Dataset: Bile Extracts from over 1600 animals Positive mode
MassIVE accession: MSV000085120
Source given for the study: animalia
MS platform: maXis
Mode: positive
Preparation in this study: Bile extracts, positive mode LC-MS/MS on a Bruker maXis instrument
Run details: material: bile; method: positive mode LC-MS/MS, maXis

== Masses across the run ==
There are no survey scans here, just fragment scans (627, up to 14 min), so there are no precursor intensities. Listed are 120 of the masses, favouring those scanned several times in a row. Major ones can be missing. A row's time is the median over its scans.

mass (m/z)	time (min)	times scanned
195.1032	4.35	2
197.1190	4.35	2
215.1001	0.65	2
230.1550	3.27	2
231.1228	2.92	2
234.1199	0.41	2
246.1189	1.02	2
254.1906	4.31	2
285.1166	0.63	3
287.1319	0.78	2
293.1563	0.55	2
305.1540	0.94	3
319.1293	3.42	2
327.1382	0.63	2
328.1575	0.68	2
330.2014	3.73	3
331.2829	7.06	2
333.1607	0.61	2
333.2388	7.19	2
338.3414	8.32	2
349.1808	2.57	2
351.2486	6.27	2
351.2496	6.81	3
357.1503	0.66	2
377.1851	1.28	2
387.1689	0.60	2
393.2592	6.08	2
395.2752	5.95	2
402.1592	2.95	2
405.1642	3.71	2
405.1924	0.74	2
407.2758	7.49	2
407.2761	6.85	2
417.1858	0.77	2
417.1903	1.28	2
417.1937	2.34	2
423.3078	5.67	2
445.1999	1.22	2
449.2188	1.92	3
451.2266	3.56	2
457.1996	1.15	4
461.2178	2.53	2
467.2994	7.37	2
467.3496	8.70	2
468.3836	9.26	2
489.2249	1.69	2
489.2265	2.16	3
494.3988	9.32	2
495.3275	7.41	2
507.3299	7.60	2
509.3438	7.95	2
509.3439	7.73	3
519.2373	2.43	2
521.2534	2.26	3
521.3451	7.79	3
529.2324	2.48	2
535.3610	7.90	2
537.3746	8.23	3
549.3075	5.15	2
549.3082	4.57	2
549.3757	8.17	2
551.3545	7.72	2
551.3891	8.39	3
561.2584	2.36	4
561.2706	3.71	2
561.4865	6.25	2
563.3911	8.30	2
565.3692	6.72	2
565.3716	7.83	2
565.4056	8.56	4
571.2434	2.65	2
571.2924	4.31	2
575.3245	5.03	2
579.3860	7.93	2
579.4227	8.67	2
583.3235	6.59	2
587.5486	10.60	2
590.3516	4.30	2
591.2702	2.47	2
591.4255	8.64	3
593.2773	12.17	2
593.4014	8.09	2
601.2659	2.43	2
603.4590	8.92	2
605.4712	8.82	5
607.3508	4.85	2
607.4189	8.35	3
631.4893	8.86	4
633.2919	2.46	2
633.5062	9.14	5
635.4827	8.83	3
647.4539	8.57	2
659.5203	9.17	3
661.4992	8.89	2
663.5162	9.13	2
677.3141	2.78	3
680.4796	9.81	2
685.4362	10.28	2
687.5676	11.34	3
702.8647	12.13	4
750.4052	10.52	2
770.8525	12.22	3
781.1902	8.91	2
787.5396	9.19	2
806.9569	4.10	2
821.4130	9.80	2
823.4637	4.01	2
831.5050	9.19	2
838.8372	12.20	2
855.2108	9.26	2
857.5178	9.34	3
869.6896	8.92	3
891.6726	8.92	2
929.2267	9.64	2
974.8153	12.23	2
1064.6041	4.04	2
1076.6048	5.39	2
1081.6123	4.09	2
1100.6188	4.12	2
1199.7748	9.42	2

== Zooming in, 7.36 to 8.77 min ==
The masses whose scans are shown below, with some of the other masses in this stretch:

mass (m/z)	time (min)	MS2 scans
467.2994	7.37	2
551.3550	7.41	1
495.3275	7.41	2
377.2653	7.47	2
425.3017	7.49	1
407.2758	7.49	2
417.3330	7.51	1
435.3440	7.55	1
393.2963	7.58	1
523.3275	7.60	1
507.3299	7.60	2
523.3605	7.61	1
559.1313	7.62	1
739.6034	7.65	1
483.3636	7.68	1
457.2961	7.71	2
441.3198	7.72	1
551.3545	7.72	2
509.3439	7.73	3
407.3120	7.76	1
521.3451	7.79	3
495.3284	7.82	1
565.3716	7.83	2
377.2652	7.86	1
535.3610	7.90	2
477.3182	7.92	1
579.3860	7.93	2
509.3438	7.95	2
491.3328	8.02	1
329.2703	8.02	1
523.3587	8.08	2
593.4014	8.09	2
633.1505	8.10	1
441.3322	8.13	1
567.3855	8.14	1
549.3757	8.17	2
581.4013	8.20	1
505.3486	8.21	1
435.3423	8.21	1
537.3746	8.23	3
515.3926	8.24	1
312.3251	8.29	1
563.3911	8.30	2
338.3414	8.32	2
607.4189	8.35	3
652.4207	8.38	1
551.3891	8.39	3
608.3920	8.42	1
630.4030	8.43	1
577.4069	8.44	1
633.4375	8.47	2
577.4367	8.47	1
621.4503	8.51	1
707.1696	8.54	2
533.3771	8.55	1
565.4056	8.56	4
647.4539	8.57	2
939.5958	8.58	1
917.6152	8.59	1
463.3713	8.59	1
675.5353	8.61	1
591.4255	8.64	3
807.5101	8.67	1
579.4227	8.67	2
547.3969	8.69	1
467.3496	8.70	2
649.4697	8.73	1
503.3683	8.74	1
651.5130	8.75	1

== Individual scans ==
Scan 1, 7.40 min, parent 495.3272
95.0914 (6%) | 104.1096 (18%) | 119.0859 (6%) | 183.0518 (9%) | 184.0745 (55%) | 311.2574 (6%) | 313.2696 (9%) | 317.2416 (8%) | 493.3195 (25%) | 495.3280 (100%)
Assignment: Fragments with one fitting formula: 119.0859 C9H11+.

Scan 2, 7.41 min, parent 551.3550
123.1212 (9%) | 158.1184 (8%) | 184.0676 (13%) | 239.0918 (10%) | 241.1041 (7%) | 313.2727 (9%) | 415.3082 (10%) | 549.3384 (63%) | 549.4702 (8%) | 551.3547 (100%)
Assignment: Fragments with one fitting formula: 158.1184 C8H16NO2+.

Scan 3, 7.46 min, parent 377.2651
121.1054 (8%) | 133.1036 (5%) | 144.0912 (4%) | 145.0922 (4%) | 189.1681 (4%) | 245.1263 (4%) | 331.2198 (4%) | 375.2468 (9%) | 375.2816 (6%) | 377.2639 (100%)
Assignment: Best ion formula, uncertain: C21H38NaO4+. Another ion of the same compound would help confirm this.

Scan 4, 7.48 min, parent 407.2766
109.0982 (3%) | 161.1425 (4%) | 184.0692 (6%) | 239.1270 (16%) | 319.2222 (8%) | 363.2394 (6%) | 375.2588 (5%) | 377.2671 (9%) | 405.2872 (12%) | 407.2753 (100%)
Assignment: Mass differences fit CH2O to 377.2671.

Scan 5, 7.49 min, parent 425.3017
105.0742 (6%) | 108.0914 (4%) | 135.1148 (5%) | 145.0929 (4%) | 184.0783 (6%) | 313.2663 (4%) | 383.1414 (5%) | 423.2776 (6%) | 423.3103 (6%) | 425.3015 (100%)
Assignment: Best ion formula, uncertain: C28H41O3+. This scan alone may not settle the call.

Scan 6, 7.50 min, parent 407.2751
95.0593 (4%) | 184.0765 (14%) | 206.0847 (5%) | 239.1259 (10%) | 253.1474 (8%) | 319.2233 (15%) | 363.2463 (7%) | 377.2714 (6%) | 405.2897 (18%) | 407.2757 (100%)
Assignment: No annotation.

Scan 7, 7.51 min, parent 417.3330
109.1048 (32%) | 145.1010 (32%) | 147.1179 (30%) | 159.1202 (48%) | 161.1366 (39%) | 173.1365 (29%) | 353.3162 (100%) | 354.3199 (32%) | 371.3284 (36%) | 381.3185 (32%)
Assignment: Composition C27H45O3+; not identified further. This scan alone may not settle the call. Much of the strong signal is not assigned to this ion.

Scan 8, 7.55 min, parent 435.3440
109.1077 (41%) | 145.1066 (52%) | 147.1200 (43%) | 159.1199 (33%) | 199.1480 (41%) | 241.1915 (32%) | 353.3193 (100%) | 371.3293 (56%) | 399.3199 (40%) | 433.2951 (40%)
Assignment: Best ion formula, uncertain: C27H47O4+. Much of the strong signal is not assigned to this ion.

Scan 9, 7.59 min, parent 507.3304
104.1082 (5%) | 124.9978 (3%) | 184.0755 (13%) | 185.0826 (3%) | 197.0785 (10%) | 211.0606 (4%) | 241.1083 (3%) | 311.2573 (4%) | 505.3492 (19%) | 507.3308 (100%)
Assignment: Fragments with one fitting formula: 104.1082 C5H14NO+.

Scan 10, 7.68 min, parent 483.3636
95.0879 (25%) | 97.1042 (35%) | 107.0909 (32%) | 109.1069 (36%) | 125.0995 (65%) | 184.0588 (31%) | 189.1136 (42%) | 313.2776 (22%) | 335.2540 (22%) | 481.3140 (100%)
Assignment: Best ion formula, uncertain: C27H51N2O3S+. This scan alone may not settle the call. Much of the strong signal is not assigned to this ion.

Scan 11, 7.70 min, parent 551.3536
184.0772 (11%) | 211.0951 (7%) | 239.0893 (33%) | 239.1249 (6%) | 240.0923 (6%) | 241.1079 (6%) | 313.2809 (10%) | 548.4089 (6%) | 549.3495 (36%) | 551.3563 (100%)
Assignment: Best ion formula, uncertain: C29H52NaO8+. Another ion of the same compound would help confirm this.

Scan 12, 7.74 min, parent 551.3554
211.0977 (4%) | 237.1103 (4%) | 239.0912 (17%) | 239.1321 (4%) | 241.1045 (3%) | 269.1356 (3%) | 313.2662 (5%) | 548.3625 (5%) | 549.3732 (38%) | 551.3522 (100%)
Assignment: Best ion formula, uncertain: C29H52NaO8+. Another ion of the same compound would help confirm this.

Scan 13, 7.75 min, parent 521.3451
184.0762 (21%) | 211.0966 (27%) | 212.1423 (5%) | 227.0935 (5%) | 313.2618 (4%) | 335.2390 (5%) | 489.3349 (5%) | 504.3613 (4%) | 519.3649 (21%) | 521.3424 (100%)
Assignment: Not annotated.

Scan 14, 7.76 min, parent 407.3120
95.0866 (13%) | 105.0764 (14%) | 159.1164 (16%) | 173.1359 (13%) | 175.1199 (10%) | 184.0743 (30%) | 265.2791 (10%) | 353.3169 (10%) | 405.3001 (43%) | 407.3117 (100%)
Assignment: Fragments with one fitting formula: 95.0866 C7H11+.

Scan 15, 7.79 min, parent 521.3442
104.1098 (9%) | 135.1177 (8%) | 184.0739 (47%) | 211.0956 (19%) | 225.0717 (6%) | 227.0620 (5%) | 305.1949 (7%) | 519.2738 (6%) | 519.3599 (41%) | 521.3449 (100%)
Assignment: Fragments with one fitting formula: 135.1177 C10H15+.

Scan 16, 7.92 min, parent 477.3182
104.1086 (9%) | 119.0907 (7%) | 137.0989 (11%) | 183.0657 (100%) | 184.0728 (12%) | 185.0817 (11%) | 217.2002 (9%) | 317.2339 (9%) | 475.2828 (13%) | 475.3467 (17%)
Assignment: Ion C26H46NaO6+, likely [M+Na]+ of C26H46O6; structure open. This scan alone may not settle the call. Estimated probability 0.83.
Assigned peaks:
- 317.2339 C17H33O5+
- 185.0817 C9H13O4+
- 183.0657 C9H11O4+

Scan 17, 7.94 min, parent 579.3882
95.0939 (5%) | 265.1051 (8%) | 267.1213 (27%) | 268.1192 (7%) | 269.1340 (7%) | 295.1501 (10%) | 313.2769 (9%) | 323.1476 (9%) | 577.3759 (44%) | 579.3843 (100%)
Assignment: Best ion formula, uncertain: C33H55O8+. Another ion of the same compound would help confirm this.

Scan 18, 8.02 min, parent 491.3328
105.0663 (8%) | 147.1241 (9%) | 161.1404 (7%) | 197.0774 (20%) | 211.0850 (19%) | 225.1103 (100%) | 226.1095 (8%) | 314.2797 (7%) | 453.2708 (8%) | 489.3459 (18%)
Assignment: Fragments with one fitting formula: 161.1404 C6H17N4O+, 147.1241 C5H15N4O+.

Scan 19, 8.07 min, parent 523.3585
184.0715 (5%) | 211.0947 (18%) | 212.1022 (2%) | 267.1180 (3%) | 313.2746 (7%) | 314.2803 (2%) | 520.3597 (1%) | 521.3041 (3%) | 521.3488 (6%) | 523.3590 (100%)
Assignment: Best ion formula, uncertain: C28H52NaO7+.
Assigned peaks:
- 523.3590 C28H52NaO7+ precursor
- 313.2746 C19H37O3+

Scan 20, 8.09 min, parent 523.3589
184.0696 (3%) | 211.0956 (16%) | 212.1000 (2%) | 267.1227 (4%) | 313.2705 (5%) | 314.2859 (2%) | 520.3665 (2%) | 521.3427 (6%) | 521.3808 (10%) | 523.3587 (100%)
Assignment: Best ion formula, uncertain: C28H52NaO7+.
Assigned peaks:
- 523.3587 C28H52NaO7+ precursor
- 313.2705 C19H37O3+
- 267.1227 C14H19O5+

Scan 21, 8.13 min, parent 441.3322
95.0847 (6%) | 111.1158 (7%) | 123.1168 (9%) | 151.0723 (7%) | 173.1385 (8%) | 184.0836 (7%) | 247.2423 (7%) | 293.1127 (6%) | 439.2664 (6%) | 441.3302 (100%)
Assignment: Composition C27H46NaO3+; not identified further. Another ion of the same compound would help confirm this.

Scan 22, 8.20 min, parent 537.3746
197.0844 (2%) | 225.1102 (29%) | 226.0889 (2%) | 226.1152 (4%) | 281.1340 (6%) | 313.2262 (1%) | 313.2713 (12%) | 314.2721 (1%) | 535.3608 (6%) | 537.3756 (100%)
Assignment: Best ion formula, uncertain: C29H54NaO7+.
Assigned peaks:
- 537.3756 C29H54NaO7+ precursor
- 313.2713 C19H37O3+

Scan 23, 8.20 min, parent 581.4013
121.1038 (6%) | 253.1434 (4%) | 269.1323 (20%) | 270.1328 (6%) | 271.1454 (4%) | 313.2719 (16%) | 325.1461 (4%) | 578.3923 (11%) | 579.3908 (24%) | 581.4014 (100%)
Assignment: Best ion formula, uncertain: C31H58NaO8+. Another ion of the same compound would help confirm this.

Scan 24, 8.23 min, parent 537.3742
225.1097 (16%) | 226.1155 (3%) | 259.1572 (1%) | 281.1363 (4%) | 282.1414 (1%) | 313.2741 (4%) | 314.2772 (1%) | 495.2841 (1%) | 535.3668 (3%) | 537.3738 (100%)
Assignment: Best ion formula, uncertain: C29H54NaO7+.
Assigned peaks:
- 537.3738 C29H54NaO7+ precursor
- 313.2741 C19H37O3+

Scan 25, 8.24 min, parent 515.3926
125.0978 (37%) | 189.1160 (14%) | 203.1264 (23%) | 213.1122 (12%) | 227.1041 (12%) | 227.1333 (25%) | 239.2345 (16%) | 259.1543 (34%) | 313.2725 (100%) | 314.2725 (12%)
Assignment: Ion C29H55O7+, likely [M+H]+ of C29H54O7; structure open. Estimated probability 0.93. Class: Glycerolipids. This scan alone may not settle the call.
Ranked candidates for C29H54O7 [M+H]+:
- CCCCCCCCCCCCCCCC(=O)OCC(CO)OC(=O)CCCCCCCC(=O)OC (in silico) (0.08)
- CCCCCCCCCCCCCCCC(=O)OC(CO)COC(=O)CCCCCCCC(=O)OC (in silico) (0.06)
- something else (0.86)
Assigned peaks:
- 313.2725 C19H37O3+
- 259.1543 C13H23O5+
- 239.2345 C16H31O+
- 227.1041 C15H15O2+
- 213.1122 C11H17O4+
- 203.1264 C10H19O4+

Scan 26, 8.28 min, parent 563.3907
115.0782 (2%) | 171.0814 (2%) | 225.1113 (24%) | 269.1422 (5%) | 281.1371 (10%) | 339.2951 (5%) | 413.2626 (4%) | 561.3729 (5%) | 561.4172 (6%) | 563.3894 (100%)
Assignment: Ion C31H56NaO7+, likely [M+Na]+ of C31H56O7; structure open. This scan alone may not settle the call. Estimated probability 0.74.
Assigned peaks:
- 563.3894 C31H56NaO7+ precursor
- 171.0814 C12H11O+

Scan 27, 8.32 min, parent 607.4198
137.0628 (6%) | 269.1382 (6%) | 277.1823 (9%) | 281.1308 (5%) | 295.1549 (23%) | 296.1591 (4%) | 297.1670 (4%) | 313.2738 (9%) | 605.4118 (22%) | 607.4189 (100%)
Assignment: Best ion formula, uncertain: C35H59O8+. This scan alone may not settle the call.

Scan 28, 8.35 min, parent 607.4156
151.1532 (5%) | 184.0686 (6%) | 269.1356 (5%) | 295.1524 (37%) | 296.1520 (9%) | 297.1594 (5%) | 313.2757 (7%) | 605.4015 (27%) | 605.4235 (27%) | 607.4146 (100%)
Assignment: Best ion formula, uncertain: C35H59O8+. This scan alone may not settle the call.

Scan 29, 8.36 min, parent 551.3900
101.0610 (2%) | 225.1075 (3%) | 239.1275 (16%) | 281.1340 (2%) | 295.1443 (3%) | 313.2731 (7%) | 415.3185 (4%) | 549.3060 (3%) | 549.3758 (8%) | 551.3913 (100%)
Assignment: Best ion formula, uncertain: C30H56NaO7+. Another ion of the same compound would help confirm this. Estimated probability 0.68.
Assigned peaks:
- 551.3913 C30H56NaO7+ precursor
- 313.2731 C19H37O3+
- 239.1275 C13H19O4+
- 225.1075 C10H18NaO4+
- 101.0610 C5H9O2+

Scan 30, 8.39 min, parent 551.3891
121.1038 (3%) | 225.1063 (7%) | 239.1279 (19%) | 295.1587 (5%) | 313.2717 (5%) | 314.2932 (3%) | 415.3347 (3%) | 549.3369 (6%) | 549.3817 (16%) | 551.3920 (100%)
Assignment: Best ion formula, uncertain: C30H56NaO7+. Another ion of the same compound would help confirm this.

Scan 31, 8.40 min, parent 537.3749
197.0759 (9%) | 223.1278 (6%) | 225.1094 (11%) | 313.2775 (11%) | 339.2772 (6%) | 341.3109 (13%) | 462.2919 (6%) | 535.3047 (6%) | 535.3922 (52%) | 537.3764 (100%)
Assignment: Comes out with scan 25, and the two masses fit one molecule, C29H54O7, as [M+H]+ there and [M+Na]+ here. So this ion is probably C29H54NaO7+.

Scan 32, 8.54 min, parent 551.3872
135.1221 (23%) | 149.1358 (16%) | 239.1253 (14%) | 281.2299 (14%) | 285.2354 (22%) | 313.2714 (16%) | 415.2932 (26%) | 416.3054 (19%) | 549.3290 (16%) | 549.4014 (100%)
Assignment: Best ion formula, uncertain: C30H56NaO7+. Another ion of the same compound would help confirm this.

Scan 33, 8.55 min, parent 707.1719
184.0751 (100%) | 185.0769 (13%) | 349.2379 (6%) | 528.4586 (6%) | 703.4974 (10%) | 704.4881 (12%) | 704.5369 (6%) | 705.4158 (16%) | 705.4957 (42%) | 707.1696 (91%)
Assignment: Reads as siloxane background ion. This scan alone may not settle the call. Estimated probability 0.93.

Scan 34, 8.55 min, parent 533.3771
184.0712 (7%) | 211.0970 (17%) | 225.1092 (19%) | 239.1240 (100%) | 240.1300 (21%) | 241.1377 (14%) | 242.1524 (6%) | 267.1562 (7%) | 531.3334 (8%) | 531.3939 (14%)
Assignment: Formula candidates: C27H53N2O8+, score 0.09.

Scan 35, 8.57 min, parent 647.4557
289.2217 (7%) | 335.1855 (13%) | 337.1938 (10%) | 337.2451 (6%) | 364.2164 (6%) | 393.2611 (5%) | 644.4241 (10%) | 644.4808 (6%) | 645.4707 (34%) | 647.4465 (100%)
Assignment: Unknown.

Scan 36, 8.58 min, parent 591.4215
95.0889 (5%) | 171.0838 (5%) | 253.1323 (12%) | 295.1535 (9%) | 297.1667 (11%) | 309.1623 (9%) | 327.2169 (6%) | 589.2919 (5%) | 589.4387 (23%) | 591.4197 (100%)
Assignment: Best ion formula, uncertain: C33H60NaO7+. Another ion of the same compound would help confirm this.

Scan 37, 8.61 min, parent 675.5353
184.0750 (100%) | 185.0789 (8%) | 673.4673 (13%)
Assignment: Likely the lipid SM 32:1;O2 (C37H75N2O6P, [M+H]+). Estimated probability 0.89.
Assigned peaks:
- 184.0750 C12H10NO+

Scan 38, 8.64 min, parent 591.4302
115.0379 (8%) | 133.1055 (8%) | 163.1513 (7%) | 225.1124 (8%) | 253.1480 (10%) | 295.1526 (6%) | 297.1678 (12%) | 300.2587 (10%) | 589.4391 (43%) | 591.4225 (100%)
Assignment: No confident match or formula.

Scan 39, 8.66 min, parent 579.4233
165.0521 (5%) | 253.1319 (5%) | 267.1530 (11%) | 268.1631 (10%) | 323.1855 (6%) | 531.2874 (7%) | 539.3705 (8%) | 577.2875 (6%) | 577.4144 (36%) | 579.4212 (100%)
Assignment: Unknown.

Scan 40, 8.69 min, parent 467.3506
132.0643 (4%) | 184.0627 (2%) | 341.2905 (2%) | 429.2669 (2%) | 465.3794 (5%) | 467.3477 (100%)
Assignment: Best ion formula, uncertain: C26H47N2O5+. Another ion of the same compound would help confirm this. Estimated probability 0.65.
Assigned peaks:
- 467.3477 C26H47N2O5+ precursor
- 132.0643 C5H10NO3+

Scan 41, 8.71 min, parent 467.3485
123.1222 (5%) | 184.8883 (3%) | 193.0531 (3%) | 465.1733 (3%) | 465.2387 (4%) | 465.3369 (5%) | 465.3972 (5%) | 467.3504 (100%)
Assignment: Best ion formula, uncertain: C26H47N2O5+. Another ion of the same compound would help confirm this.

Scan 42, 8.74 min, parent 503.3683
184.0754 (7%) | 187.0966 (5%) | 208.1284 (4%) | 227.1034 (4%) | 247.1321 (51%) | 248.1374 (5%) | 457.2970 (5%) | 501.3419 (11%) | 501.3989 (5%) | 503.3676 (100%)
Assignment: Formula candidates: C26H51N2O7+, score 0.09.

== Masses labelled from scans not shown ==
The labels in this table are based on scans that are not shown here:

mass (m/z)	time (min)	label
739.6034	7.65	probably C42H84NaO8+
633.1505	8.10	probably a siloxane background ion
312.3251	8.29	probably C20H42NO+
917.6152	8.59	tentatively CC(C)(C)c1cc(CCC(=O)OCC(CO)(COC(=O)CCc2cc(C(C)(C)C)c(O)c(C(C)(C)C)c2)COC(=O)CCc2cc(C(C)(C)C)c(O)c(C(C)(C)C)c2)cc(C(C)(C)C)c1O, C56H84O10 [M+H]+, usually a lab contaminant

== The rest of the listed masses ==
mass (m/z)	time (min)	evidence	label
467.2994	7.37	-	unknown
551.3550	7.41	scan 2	unknown
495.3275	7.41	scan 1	unknown
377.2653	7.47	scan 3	tentatively C21H38NaO4+
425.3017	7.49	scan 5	tentatively C28H41O3+
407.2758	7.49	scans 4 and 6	unknown
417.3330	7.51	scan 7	probably C27H45O3+ (the spectrum may be mixed)
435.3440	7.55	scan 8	tentatively C27H47O4+ (the spectrum may be mixed)
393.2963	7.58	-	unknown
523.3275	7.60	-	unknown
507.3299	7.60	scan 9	unknown
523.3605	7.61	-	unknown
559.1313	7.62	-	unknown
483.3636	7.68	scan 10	tentatively C27H51N2O3S+ (the spectrum may be mixed)
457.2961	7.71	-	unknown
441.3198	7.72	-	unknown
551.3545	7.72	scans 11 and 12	tentatively C29H52NaO8+
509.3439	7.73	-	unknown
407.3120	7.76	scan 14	unknown
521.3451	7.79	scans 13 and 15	unknown
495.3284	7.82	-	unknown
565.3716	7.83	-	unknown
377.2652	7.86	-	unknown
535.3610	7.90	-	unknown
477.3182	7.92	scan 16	probably C26H46O6 [M+Na]+
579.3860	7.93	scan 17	tentatively C33H55O8+
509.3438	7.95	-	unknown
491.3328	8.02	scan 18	unknown
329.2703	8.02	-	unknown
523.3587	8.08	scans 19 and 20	tentatively C28H52NaO7+
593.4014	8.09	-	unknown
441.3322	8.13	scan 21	probably C27H46NaO3+
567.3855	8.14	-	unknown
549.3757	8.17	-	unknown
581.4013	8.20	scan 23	tentatively C31H58NaO8+
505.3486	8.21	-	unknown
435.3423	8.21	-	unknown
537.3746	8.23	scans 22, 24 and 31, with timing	probably [M+Na]+ of the molecule that gives 515.3926 (C29H54O7)
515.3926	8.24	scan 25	probably C29H54O7 [M+H]+
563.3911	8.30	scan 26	probably C31H56O7 [M+Na]+
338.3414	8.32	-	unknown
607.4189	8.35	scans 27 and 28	tentatively C35H59O8+
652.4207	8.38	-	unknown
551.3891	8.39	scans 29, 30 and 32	tentatively C30H56NaO7+
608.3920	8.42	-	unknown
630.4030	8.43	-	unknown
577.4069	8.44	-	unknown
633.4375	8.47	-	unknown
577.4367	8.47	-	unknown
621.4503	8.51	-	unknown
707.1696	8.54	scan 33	probably a siloxane background ion
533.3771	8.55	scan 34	unknown
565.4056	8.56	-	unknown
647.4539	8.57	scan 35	unknown
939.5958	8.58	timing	probably [M+Na]+ of the molecule that gives 917.6152 (C56H84O10), usually a lab contaminant
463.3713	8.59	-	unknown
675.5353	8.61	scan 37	likely SM 32:1;O2, C37H75N2O6P [M+H]+
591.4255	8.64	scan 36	tentatively C33H60NaO7+
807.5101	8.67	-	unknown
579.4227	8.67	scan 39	unknown
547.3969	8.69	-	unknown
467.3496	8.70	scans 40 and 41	tentatively C26H47N2O5+
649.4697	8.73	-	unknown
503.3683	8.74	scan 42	unknown
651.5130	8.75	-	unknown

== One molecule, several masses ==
- At 8.24 min, 2 masses probably come from one molecule, C29H54O7: 515.3926 [M+H]+ and 537.3746 [M+Na]+.
- At 8.59 min, 2 masses probably come from one molecule, tentatively CC(C)(C)c1cc(CCC(=O)OCC(CO)(COC(=O)CCc2cc(C(C)(C)C)c(O)c(C(C)(C)C)c2)COC(=O)CCc2cc(C(C)(C)C)c(O)c(C(C)(C)C)c2)cc(C(C)(C)C)c1O (C56H84O10), usually a lab contaminant: 917.6152 [M+H]+ and 939.5958 [M+Na]+.